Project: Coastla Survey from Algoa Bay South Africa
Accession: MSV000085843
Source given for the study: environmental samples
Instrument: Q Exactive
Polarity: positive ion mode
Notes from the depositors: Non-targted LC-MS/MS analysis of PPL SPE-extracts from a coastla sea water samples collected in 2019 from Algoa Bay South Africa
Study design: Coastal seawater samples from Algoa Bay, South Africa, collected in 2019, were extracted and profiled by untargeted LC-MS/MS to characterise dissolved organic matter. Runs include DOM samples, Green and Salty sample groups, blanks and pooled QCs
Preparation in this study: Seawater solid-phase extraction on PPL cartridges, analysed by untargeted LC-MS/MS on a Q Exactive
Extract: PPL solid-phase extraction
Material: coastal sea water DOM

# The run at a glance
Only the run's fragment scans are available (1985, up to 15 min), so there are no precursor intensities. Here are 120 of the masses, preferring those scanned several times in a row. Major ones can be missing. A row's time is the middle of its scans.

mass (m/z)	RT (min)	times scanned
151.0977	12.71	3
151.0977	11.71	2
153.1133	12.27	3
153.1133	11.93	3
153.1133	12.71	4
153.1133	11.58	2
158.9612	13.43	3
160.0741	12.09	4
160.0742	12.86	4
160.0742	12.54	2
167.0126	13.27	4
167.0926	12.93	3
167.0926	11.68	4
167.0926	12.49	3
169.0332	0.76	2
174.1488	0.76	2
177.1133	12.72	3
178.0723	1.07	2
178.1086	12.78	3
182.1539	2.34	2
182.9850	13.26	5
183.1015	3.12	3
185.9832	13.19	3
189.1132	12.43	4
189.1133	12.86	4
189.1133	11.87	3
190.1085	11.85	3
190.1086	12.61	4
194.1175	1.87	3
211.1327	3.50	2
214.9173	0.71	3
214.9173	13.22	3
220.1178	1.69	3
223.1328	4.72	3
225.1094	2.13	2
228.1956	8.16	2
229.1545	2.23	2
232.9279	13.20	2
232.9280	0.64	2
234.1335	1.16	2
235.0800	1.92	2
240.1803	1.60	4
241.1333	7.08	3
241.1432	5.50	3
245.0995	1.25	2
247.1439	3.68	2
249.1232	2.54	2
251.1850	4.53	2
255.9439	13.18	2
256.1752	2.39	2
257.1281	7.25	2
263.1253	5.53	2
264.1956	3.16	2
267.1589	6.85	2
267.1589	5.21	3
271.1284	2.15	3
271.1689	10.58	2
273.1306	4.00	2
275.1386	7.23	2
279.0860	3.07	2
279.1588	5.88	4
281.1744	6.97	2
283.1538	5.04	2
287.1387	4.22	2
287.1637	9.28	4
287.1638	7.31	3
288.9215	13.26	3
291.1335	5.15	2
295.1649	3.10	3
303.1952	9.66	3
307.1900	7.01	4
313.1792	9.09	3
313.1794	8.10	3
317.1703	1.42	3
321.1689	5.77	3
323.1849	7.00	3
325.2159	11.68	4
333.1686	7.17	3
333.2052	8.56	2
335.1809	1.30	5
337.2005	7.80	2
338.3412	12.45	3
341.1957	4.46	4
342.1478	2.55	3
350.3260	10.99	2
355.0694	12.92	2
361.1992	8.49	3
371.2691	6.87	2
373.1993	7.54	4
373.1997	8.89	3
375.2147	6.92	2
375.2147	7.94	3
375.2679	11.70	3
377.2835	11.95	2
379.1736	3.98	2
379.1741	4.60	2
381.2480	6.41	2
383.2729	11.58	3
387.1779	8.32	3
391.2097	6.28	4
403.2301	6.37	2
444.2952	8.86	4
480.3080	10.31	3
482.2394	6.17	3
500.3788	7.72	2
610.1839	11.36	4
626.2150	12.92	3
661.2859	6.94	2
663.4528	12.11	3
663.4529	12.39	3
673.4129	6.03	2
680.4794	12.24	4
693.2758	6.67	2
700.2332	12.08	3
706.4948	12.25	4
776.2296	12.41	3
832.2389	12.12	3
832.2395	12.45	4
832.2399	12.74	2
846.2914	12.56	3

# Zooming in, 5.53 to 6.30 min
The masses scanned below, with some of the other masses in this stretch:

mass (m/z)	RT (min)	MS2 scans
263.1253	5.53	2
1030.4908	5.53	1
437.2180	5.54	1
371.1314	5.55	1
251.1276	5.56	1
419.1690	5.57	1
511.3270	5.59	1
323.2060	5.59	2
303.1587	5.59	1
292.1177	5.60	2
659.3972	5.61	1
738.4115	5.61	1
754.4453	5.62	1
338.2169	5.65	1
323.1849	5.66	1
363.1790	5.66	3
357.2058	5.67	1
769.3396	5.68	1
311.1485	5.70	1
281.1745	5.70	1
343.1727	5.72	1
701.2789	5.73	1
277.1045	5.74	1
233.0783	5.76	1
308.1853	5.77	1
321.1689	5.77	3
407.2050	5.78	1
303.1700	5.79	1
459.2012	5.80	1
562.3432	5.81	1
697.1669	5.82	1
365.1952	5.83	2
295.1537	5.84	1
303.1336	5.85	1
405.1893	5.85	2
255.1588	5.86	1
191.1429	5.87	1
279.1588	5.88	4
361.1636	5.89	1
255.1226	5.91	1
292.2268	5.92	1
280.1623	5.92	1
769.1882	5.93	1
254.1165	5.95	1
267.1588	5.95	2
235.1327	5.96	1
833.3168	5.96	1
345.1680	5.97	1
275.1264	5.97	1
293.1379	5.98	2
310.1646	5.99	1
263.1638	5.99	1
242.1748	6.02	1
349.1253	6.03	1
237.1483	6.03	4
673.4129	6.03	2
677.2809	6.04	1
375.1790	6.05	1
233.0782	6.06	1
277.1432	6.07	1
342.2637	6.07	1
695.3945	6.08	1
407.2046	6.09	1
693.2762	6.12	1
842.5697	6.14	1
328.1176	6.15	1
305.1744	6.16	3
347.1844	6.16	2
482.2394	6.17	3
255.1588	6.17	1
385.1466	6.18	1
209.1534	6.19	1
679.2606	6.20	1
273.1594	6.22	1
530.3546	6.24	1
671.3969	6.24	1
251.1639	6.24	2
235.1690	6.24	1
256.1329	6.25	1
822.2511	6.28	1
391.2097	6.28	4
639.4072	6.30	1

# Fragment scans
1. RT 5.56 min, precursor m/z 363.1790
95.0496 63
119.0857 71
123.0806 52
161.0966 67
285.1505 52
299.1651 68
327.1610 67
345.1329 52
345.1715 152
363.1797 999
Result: C20H27O6+; most likely C20H26O6 as [M+H]+. No structure assigned.
Annotated peaks: 95.0496 C6H7O+; 119.0857 C9H11+; 123.0806 C8H11O+; 161.0966 C11H13O+; 299.1651 C19H23O3+ loss of CH2O2 + H2O; 345.1715 C20H25O5+ loss of H2O; 363.1797 precursor

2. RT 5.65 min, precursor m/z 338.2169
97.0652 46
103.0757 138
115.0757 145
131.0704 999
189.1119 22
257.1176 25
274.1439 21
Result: C15H32NO7+; most likely C15H28O7 as [M+NH4]+. No structure assigned.
Annotated peaks: 97.0652 C6H9O+; 103.0757 C5H11O2+; 115.0757 C6H11O2+; 131.0704 C6H11O3+

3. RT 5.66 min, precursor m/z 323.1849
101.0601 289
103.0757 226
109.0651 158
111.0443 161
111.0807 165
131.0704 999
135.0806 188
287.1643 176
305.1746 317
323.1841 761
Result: The ion is C18H27O5+.
Annotated peaks: 101.0601 C5H9O2+; 103.0757 C5H11O2+; 109.0651 C7H9O+; 111.0443 C6H7O2+; 111.0807 C7H11O+; 131.0704 C6H11O3+ loss of C12H16O2; 135.0806 C9H11O+ loss of C9H16O4; 287.1643 C18H23O3+ loss of 2 H2O; 305.1746 C18H25O4+ loss of H2O; 323.1841 precursor

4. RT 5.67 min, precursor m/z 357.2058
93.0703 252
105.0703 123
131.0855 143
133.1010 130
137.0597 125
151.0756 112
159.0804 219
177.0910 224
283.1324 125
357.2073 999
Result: The ion is C22H29O4+.
Annotated peaks: 93.0703 C7H9+; 105.0703 C8H9+; 131.0855 C10H11+; 133.1010 C10H13+; 137.0597 C8H9O2+; 151.0756 C9H11O2+; 159.0804 C11H11O+ loss of C11H18O3; 177.0910 C11H13O2+ loss of C11H16O2; 283.1324 C18H19O3+ loss of C4H10O; 357.2073 precursor

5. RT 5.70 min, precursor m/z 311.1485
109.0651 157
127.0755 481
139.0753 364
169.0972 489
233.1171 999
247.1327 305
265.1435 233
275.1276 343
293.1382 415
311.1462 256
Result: C16H23O6+; most likely C16H22O6 as [M+H]+. No structure assigned.
Annotated peaks: 109.0651 C7H9O+; 127.0755 C7H11O2+ loss of C9H12O4; 139.0753 C8H11O2+ loss of C8H12O4; 233.1171 C14H17O3+ loss of C2H6O3; 247.1327 C15H19O3+ loss of CH2O2 + H2O; 265.1435 C15H21O4+ loss of CH2O2; 275.1276 C16H19O4+ loss of 2 H2O; 293.1382 C16H21O5+ loss of H2O; 311.1462 precursor

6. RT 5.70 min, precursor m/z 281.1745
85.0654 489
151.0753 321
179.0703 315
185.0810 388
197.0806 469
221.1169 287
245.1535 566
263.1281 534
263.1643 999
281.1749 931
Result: The ion is C16H25O4+.
Annotated peaks: 85.0654 C5H9O+ loss of C11H16O3; 151.0753 C9H11O2+ loss of C7H14O2; 179.0703 C10H11O3+ loss of C6H14O; 185.0810 C9H13O4+ loss of C7H12; 197.0806 C10H13O4+ loss of C6H12; 221.1169 C13H17O3+ loss of C3H8O; 245.1535 C16H21O2+ loss of 2 H2O; 263.1643 C16H23O3+ loss of H2O; 281.1749 precursor

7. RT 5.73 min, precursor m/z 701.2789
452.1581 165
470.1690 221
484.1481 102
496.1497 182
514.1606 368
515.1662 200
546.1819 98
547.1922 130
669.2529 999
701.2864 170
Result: Ranked ion formulas (unconfirmed): C35H40F3N4O8+ 0.81. Top candidate: [M+H]+ of C35H39F3N4O8. Assuming C35H40F3N4O8+: peaks explained: 669.2529 C34H36F3N4O7+, 515.1662 C23H26F3N2O8+, 496.1497 C26H21F3N3O4+, 484.1481 C25H21F3N3O4+, 470.1690 C25H23F3N3O3+, 452.1581 C25H21F3N3O2+. Neutral losses: CH4O to 669.2529.

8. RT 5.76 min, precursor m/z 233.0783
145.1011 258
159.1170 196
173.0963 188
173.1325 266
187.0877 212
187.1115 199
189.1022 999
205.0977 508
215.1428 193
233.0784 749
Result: Best ion formula, uncertain: C11H14NaO4+. Some main peaks are unassigned, so the spectrum may be mixed.

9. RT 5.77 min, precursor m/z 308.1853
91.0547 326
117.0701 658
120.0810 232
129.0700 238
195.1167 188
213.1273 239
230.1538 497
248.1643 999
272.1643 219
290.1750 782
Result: C17H26NO4+; most likely C17H25NO4 as [M+H]+. No structure assigned.
Annotated peaks: 91.0547 C7H7+; 117.0701 C9H9+ loss of C8H17NO4; 120.0810 C8H10N+ loss of C9H16O4; 129.0700 C10H9+ loss of C7H17NO4; 195.1167 C15H15+; 213.1273 C15H17O+; 230.1538 C15H20NO+ loss of C2H6O3; 248.1643 C15H22NO2+ loss of C2H4O2; 272.1643 C17H22NO2+ loss of 2 H2O; 290.1750 C17H24NO3+ loss of H2O

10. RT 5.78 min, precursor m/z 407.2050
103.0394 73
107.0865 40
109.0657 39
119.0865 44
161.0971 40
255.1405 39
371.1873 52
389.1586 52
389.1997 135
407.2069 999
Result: Small ions: 103.0394 C4H7O3+.

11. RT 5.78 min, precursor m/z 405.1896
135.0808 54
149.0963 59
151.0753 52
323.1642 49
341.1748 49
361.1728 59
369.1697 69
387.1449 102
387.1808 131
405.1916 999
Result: Best ion formula, uncertain: C22H29O7+.
Annotated peaks: 135.0808 C9H11O+; 149.0963 C10H13O+; 151.0753 C9H11O2+; 323.1642 C21H23O3+; 341.1748 C21H25O4+ loss of CH2O2 + H2O; 369.1697 C22H25O5+ loss of 2 H2O; 387.1808 C22H27O6+ loss of H2O; 405.1916 precursor

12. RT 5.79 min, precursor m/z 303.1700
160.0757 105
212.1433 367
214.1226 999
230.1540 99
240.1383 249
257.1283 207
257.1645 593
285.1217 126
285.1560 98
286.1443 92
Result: The ion is C17H23N2O3+.
Annotated peaks: 160.0757 C10H10NO+ loss of C7H13NO2; 212.1433 C15H18N+ loss of C2H5NO3; 214.1226 C14H16NO+ loss of C3H7NO2; 230.1540 C15H20NO+ loss of C2H3NO2; 240.1383 C16H18NO+ loss of CH5NO2; 257.1283 C15H17N2O2+ loss of C2H6O; 257.1645 C16H21N2O+ loss of CH2O2; 286.1443 C17H20NO3+ loss of NH3

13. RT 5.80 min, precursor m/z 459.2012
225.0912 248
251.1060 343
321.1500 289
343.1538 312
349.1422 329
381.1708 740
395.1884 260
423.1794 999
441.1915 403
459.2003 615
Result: The ion is C25H31O8+.
Annotated peaks: 225.0912 C15H13O2+; 321.1500 C21H21O3+ loss of C4H10O5; 343.1538 C20H23O5+ loss of C5H8O3; 381.1708 C23H25O5+ loss of C2H6O3; 423.1794 C25H27O6+ loss of 2 H2O; 441.1915 C25H29O7+ loss of H2O; 459.2003 precursor

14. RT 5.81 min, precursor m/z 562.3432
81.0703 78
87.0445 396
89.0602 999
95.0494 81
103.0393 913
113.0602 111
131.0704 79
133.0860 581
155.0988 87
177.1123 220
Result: C24H52NO13+; most likely C24H48O13 as [M+NH4]+. No structure assigned. Class: Carboxylic acids and derivatives.
Annotated peaks: 81.0703 C6H9+; 87.0445 C4H7O2+; 89.0602 C4H9O2+; 95.0494 C6H7O+; 103.0393 C4H7O3+; 113.0602 C6H9O2+; 131.0704 C6H11O3+; 133.0860 C6H13O3+; 177.1123 C8H17O4+
Ranked candidates for C24H48O13 [M+NH4]+: CCOC(=O)COCCOCCOCCOCCOCCOCCOCCOCCOCCOCCO (in silico): 19%; COC(=O)CCOCCOCCOCCOCCOCCOCCOCCOCCOCCOCCO: 3%; other: 78%

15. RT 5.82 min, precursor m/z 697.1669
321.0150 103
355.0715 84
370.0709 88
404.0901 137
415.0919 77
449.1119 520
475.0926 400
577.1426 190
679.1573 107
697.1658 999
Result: Formula C30H35BrF2N4O8 ([M+H]+), rings plus double bonds: 14. No structure assigned.
Annotated peaks: 370.0709 C22H12NO5+; 679.1573 C30H34BrF2N4O7+ loss of H2O; 697.1658 precursor

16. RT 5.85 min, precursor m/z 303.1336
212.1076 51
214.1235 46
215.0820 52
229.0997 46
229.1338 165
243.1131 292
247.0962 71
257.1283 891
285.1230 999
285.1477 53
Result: C16H19N2O4+; most likely C16H18N2O4 as [M+H]+. No structure assigned.
Annotated peaks: 212.1076 C14H14NO+ loss of C2H5NO3; 214.1235 C14H16NO+ loss of C2H3NO3; 215.0820 C12H11N2O2+ loss of C4H8O2; 229.1338 C14H17N2O+ loss of C2H2O3; 243.1131 C14H15N2O2+ loss of C2H4O2; 247.0962 C14H15O4+ loss of C2H4N2; 257.1283 C15H17N2O2+ loss of CH2O2; 285.1230 C16H17N2O3+ loss of H2O
Ranked candidates for C16H18N2O4 [M+H]+: C=CC1=C(C)C(=CC2=C(C)C(CCC(=O)O)C(=O)N2)NC1=O: 38%; C=CC1=C(C)C(=O)NC1=CC1=C(C)C(CCC(=O)O)C(=O)N1: 35%; other: 27%

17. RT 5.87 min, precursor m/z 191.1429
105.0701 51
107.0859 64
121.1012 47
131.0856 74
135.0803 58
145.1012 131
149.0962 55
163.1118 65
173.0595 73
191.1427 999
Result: The ion is C13H19O+.
Annotated peaks: 105.0701 C8H9+ loss of C5H10O; 107.0859 C8H11+ loss of C5H8O; 121.1012 C9H13+ loss of C4H6O; 131.0856 C10H11+ loss of C3H8O; 135.0803 C9H11O+ loss of C4H8; 145.1012 C11H13+ loss of C2H6O; 149.0962 C10H13O+ loss of C3H6; 163.1118 C11H15O+ loss of C2H4; 191.1427 precursor

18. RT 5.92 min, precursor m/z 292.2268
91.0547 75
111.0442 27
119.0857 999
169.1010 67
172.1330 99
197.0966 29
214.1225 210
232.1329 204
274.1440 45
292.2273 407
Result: The ion is C18H30NO2+.
Annotated peaks: 91.0547 C7H7+; 119.0857 C9H11+ loss of C9H19NO2; 172.1330 C9H18NO2+ loss of C9H12; 292.2273 precursor

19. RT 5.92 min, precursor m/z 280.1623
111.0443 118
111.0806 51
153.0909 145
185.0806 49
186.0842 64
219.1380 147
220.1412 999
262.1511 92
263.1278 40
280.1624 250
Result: Neutral losses: C2H4O2 to 220.1412. Small ions: 111.0806 C7H11O+, 111.0443 C6H7O2+.

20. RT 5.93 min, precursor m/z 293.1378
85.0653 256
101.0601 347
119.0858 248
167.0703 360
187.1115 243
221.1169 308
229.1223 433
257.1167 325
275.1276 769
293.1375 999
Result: The ion is C16H21O5+.
Annotated peaks: 85.0653 C5H9O+; 101.0601 C5H9O2+ loss of C11H12O3; 119.0858 C9H11+ loss of C7H10O5; 167.0703 C9H11O3+ loss of C7H10O2; 187.1115 C13H15O+ loss of C3H6O4; 221.1169 C13H17O3+ loss of C3H4O2; 229.1223 C15H17O2+ loss of CH2O2 + H2O; 257.1167 C16H17O3+ loss of 2 H2O; 275.1276 C16H19O4+ loss of H2O; 293.1375 precursor

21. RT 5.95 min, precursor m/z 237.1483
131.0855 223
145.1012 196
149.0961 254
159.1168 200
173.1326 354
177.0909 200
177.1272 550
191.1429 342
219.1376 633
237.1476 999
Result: The ion is C14H21O3+.
Annotated peaks: 131.0855 C10H11+ loss of C4H10O3; 145.1012 C11H13+ loss of C3H8O3; 149.0961 C10H13O+ loss of C4H8O2; 159.1168 C12H15+ loss of C2H6O3; 173.1326 C13H17+ loss of CH2O2 + H2O; 177.0909 C11H13O2+ loss of C3H8O; 177.1272 C12H17O+ loss of C2H4O2; 191.1429 C13H19O+ loss of CH2O2; 219.1376 C14H19O2+ loss of H2O; 237.1476 precursor

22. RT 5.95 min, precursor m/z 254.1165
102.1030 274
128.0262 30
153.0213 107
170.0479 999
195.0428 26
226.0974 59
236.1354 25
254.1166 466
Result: Level 2: Proguanil | C11H16ClN5 | [M+H]+ | CC(C)N=C(N)N=C(N)Nc1ccc(Cl)cc1. Class: Organonitrogen compounds.
Annotated peaks: 102.1030 C4H12N3+ loss of C7H5ClN2; 128.0262 C6H7ClN+ from *Nc1ccc(Cl)cc1; 153.0213 C7H6ClN2+ loss of C4H11N3; 170.0479 C7H9ClN3+ from *N=C(N)Nc1ccc(Cl)cc1; 195.0428 C8H8ClN4+ loss of C3H9N; 254.1166 precursor

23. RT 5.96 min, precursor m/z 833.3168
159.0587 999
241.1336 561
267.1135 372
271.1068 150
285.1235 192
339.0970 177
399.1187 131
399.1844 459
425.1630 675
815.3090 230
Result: Neutral losses: H2O to 815.3090.

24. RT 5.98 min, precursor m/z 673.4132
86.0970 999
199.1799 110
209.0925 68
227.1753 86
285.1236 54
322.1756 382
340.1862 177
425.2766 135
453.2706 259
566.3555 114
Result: C31H57N6O10+; most likely C31H56N6O10 as [M+H]+. No structure assigned. A better scan would help confirm this.
Annotated peaks: 86.0970 C5H12N+; 199.1799 C11H23N2O+; 209.0925 C10H13N2O3+; 227.1753 C12H23N2O2+; 285.1236 C16H17N2O3+; 566.3555 C28H48N5O7+ loss of C3H9NO3

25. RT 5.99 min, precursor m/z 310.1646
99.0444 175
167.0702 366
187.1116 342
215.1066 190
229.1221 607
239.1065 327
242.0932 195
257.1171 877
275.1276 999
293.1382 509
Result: C16H24NO5+; most likely C16H20O5 as [M+NH4]+. No structure assigned.
Annotated peaks: 99.0444 C5H7O2+; 167.0702 C9H11O3+ loss of C7H13NO2; 187.1116 C13H15O+ loss of C3H9NO4; 215.1066 C14H15O2+; 229.1221 C15H17O2+; 239.1065 C16H15O2+; 242.0932 C15H14O3+•; 257.1171 C16H17O3+ loss of 2 H2O + NH3; 275.1276 C16H19O4+ loss of H2O + NH3; 293.1382 C16H21O5+ loss of NH3

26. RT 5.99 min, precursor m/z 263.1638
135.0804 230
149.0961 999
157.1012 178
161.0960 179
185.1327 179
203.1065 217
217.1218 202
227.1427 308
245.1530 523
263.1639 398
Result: The ion is C16H23O3+.
Annotated peaks: 135.0804 C9H11O+ loss of C7H12O2; 149.0961 C10H13O+ loss of C6H10O2; 157.1012 C12H13+ loss of C4H10O3; 161.0960 C11H13O+ loss of C5H10O2; 185.1327 C14H17+ loss of C2H6O3; 203.1065 C13H15O2+ loss of C3H8O; 217.1218 C14H17O2+ loss of C2H6O; 227.1427 C16H19O+ loss of 2 H2O; 245.1530 C16H21O2+ loss of H2O; 263.1639 precursor
Ranked candidates for C16H24O4 [M+H-H2O]+: CC1CCCC=CC2CC(O)CC2C(O)C=CC(=O)O1: 16%; other: 84%

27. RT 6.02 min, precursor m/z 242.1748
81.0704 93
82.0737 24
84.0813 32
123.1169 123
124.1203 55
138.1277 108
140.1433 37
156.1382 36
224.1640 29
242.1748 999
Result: C13H24NO3+; most likely C13H23NO3 as [M+H]+. No structure assigned.
Annotated peaks: 81.0704 C6H9+ loss of C7H15NO3; 84.0813 C5H10N+ loss of C8H14O3; 123.1169 C9H15+ loss of C4H9NO3; 138.1277 C9H16N+ loss of C4H8O3; 140.1433 C9H18N+ loss of C4H6O3; 156.1382 C9H18NO+ loss of C4H6O2; 224.1640 C13H22NO2+ loss of H2O; 242.1748 precursor
Ranked candidates for C13H23NO3 [M+H]+: CC1(C)CC(OC(=O)C2CC2)CC(C)(C)N1O: 10%; C=C(C)C(=O)OC1CC(C)(C)N(O)C(C)(C)C1: 5%; other: 85%

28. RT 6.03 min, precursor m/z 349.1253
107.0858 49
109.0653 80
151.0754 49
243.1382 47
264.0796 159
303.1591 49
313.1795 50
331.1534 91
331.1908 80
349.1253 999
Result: Best ion formula, uncertain: C16H22NaO7+.
Annotated peaks: 107.0858 C8H11+; 109.0653 C7H9O+; 151.0754 C9H11O2+ loss of C7H11NaO5; 349.1253 precursor

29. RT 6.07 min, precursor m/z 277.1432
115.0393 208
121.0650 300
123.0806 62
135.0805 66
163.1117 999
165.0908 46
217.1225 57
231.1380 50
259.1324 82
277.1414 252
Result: The ion is C16H21O4+.
Annotated peaks: 115.0393 C5H7O3+ loss of C11H14O; 121.0650 C8H9O+ loss of C8H12O3; 123.0806 C8H11O+ loss of C8H10O3; 135.0805 C9H11O+ loss of C7H10O3; 163.1117 C11H15O+ loss of C5H6O3; 165.0908 C10H13O2+ loss of C6H8O2; 217.1225 C14H17O2+ loss of C2H4O2; 231.1380 C15H19O2+ loss of CH2O2; 259.1324 C16H19O3+ loss of H2O; 277.1414 precursor

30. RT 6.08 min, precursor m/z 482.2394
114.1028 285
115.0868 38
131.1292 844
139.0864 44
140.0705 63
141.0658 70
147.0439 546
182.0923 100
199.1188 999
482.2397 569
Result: Best ion formula, uncertain: C25H32N5O5+.
Annotated peaks: 114.1028 C5H12N3+; 131.1292 C5H15N4+; 139.0864 C7H11N2O+; 140.0705 C7H10NO2+; 141.0658 C6H9N2O2+; 147.0439 C9H7O2+; 182.0923 C8H12N3O2+; 199.1188 C8H15N4O2+; 482.2397 precursor

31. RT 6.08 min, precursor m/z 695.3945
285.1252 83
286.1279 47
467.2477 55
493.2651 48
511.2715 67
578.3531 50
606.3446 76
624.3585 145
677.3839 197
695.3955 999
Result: Appears at about the same time as scan 24, and the two masses fit one molecule, C31H56N6O10, as [M+H]+ there and [M+Na]+ here. That would make the ion C31H56N6NaO10+.
Annotated peaks: 286.1279 C12H17N5NaO2+; 578.3531 C27H49N5NaO7+ loss of C4H7NO3; 624.3585 C28H51N5NaO9+ loss of C3H5NO; 677.3839 C31H54N6NaO9+ loss of H2O; 695.3955 precursor

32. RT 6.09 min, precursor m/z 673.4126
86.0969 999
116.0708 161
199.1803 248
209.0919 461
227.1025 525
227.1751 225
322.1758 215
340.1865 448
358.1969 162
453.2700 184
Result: C31H57N6O10+; most likely C31H56N6O10 as [M+H]+. No structure assigned. Class: Carboxylic acids and derivatives.
Annotated peaks: 86.0969 C5H12N+; 116.0708 C5H10NO2+; 199.1803 C11H23N2O+; 209.0919 C10H13N2O3+; 227.1025 C10H15N2O4+; 227.1751 C12H23N2O2+; 322.1758 C16H24N3O4+; 340.1865 C16H26N3O5+; 358.1969 C16H28N3O6+

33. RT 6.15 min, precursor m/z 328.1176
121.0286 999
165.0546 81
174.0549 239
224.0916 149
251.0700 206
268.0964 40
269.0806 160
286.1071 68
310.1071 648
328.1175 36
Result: C18H18NO5+; most likely C18H17NO5 as [M+H]+. No structure assigned.
Annotated peaks: 121.0286 C7H5O2+; 165.0546 C9H9O3+ loss of C9H9NO2; 174.0549 C10H8NO2+ loss of C8H10O3; 224.0916 C11H14NO4+ loss of C7H4O; 251.0700 C16H11O3+ loss of C2H7NO2; 268.0964 C16H14NO3+ loss of C2H4O2; 269.0806 C16H13O4+ loss of C2H5NO; 286.1071 C16H16NO4+ loss of C2H2O; 310.1071 C18H16NO4+ loss of H2O; 328.1175 precursor

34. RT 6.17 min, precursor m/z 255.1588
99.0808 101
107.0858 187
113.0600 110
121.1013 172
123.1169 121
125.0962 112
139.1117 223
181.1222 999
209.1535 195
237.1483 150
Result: The ion is C14H23O4+.
Annotated peaks: 99.0808 C6H11O+ loss of C8H12O3; 107.0858 C8H11+ loss of C6H12O4; 113.0600 C6H9O2+ loss of C8H14O2; 121.1013 C9H13+ loss of C5H10O4; 123.1169 C9H15+ loss of C5H8O4; 125.0962 C8H13O+ loss of C6H10O3; 139.1117 C9H15O+ loss of C5H8O3; 181.1222 C11H17O2+ loss of C3H6O2; 209.1535 C13H21O2+ loss of CH2O2; 237.1483 C14H21O3+ loss of H2O

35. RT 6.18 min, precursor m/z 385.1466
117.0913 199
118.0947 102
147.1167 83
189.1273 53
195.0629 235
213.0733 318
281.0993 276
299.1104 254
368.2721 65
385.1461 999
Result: C16H26NaO9+; most likely C16H26O9 as [M+Na]+. No structure assigned.
Annotated peaks: 117.0913 C6H13O2+; 147.1167 C11H15+; 189.1273 C13H17O+; 195.0629 C8H12NaO4+ loss of C8H14O5; 213.0733 C8H14NaO5+ loss of C8H12O4; 281.0993 C12H18NaO6+ loss of C4H8O3; 299.1104 C12H20NaO7+ loss of C4H6O2; 385.1461 precursor
Ranked candidates for C16H26O9 [M+Na]+: CC(O)CC(=O)OC(C)CC(=O)OC(C)CC(=O)OC(C)CC(=O)O: 46%; CCC(O)C(=O)OC(CC)C(=O)OC(CC)C(=O)OC(CC)C(=O)O: 4%; other: 50%

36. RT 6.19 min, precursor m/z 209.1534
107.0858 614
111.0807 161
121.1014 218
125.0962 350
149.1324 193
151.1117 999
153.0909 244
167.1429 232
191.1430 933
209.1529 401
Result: The ion is C13H21O2+.
Annotated peaks: 107.0858 C8H11+ loss of C5H10O2; 111.0807 C7H11O+ loss of C6H10O; 121.1014 C9H13+ loss of C4H8O2; 125.0962 C8H13O+ loss of C5H8O; 149.1324 C11H17+ loss of C2H4O2; 151.1117 C10H15O+ loss of C3H6O; 153.0909 C9H13O2+ loss of C4H8; 167.1429 C11H19O+ loss of C2H2O; 191.1430 C13H19O+ loss of H2O; 209.1529 precursor

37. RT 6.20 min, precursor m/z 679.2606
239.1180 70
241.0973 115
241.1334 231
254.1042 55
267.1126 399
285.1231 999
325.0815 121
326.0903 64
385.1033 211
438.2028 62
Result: Ranked ion formulas (unconfirmed): C34H39N4O11+ 0.24.

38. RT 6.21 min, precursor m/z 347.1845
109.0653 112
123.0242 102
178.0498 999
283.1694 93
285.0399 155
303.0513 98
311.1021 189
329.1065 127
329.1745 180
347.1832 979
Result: Neutral losses: H2O to 329.1745. Small ions: 109.0653 C7H9O+.

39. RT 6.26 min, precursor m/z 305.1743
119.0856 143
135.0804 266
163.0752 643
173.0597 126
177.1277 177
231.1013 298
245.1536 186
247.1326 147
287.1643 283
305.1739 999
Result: The ion is C18H25O4+.
Annotated peaks: 119.0856 C9H11+ loss of C9H14O4; 135.0804 C9H11O+ loss of C9H14O3; 163.0752 C10H11O2+ loss of C8H14O2; 173.0597 C11H9O2+ loss of C7H16O2; 177.1277 C12H17O+ loss of C6H8O3; 231.1013 C14H15O3+ loss of C4H10O; 245.1536 C16H21O2+ loss of C2H4O2; 247.1326 C15H19O3+ loss of C3H6O; 287.1643 C18H23O3+ loss of H2O; 305.1739 precursor

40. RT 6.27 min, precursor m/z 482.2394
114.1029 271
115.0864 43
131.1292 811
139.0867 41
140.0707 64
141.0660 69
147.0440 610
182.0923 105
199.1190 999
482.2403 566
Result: Best ion formula, uncertain: C25H32N5O5+.
Annotated peaks: 114.1029 C5H12N3+; 115.0864 C5H11N2O+; 131.1292 C5H15N4+; 139.0867 C7H11N2O+; 140.0707 C7H10NO2+; 141.0660 C6H9N2O2+; 147.0440 C9H7O2+; 182.0923 C8H12N3O2+; 199.1190 C8H15N4O2+; 482.2403 precursor

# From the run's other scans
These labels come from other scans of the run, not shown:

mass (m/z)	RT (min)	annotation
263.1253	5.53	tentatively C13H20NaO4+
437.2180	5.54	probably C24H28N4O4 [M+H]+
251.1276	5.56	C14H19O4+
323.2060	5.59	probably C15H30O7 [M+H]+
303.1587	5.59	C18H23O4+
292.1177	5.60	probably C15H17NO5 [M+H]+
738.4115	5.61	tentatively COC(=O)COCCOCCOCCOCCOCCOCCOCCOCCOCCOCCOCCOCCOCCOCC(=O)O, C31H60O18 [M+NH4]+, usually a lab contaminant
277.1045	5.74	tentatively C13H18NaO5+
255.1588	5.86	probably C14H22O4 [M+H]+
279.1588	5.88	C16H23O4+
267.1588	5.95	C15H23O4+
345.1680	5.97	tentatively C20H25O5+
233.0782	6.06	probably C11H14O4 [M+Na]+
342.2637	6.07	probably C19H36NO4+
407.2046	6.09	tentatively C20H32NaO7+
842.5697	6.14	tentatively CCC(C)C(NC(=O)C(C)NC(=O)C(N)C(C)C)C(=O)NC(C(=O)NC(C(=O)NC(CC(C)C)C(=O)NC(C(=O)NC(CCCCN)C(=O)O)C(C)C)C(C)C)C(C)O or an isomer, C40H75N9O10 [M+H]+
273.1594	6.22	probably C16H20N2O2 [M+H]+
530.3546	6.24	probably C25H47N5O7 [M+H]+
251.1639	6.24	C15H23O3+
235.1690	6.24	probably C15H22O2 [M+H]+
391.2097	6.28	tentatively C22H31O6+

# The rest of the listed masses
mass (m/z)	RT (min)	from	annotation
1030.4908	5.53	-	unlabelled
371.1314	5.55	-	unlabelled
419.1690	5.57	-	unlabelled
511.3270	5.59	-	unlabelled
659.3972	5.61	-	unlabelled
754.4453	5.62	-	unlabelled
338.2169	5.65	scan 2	probably C15H28O7 [M+NH4]+
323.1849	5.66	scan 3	C18H27O5+
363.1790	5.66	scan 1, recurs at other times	probably C20H26O6 [M+H]+ (perhaps background, or a peak's tail)
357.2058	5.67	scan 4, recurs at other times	C22H29O4+ (perhaps background, or a peak's tail)
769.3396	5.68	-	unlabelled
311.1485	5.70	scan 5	probably C16H22O6 [M+H]+
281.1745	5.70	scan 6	C16H25O4+
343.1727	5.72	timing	probably [M+Na]+ of the molecule that gives 338.2169 (C15H28O7)
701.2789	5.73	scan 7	unlabelled
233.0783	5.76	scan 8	tentatively C11H14NaO4+ (the spectrum may be mixed)
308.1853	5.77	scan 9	probably C17H25NO4 [M+H]+
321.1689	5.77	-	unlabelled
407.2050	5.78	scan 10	unlabelled
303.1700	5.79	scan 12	C17H23N2O3+
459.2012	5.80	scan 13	C25H31O8+
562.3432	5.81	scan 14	probably C24H48O13 [M+NH4]+
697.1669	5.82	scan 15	probably C30H35BrF2N4O8 [M+H]+
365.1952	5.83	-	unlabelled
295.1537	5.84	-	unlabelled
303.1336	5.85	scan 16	probably C16H18N2O4 [M+H]+
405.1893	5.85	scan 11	tentatively C22H29O7+
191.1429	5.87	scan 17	C13H19O+
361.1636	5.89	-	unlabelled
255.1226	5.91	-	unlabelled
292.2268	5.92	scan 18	C18H30NO2+
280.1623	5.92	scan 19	unlabelled
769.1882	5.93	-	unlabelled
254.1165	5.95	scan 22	putatively Proguanil, C11H16ClN5 [M+H]+
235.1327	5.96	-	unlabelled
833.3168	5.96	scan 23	unlabelled
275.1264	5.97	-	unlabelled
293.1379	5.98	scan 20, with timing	probably [M+H]+ of the molecule that gives 310.1646 (C16H20O5)
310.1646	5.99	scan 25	probably C16H20O5 [M+NH4]+
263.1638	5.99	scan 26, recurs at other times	C16H23O3+ (perhaps background, or a peak's tail)
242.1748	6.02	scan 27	probably C13H23NO3 [M+H]+
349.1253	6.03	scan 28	tentatively C16H22NaO7+
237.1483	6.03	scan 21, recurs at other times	C14H21O3+ (perhaps background, or a peak's tail)
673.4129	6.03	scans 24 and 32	probably C31H56N6O10 [M+H]+
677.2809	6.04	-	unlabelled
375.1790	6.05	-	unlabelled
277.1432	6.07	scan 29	C16H21O4+
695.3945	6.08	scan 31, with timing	probably [M+Na]+ of the molecule that gives 673.4129 (C31H56N6O10)
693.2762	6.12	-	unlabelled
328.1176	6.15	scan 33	probably C18H17NO5 [M+H]+
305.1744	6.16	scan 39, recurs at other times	C18H25O4+ (perhaps background, or a peak's tail)
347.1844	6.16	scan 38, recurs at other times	unlabelled (perhaps background, or a peak's tail)
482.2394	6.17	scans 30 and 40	tentatively C25H32N5O5+
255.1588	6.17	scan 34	C14H23O4+
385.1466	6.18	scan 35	probably C16H26O9 [M+Na]+
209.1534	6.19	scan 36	C13H21O2+
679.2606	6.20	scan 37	unlabelled
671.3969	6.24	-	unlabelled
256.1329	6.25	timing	probably [M+H-NH3]+ of the molecule that gives 273.1594 (C16H20N2O2)
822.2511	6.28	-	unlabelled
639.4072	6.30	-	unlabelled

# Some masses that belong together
- At 5.65 min, 2 masses probably come from one molecule, C15H28O7: 338.2169 [M+NH4]+ and 343.1727 [M+Na]+.
- At 5.99 min, 2 masses probably come from one molecule, C16H20O5: 310.1646 [M+NH4]+ and 293.1379 [M+H]+.
- At 6.03 min, 2 masses probably come from one molecule, C31H56N6O10: 673.4129 [M+H]+ and 695.3945 [M+Na]+.
- At 6.22 min, 2 masses probably come from one molecule, C16H20N2O2: 273.1594 [M+H]+ and 256.1329 [M+H-NH3]+.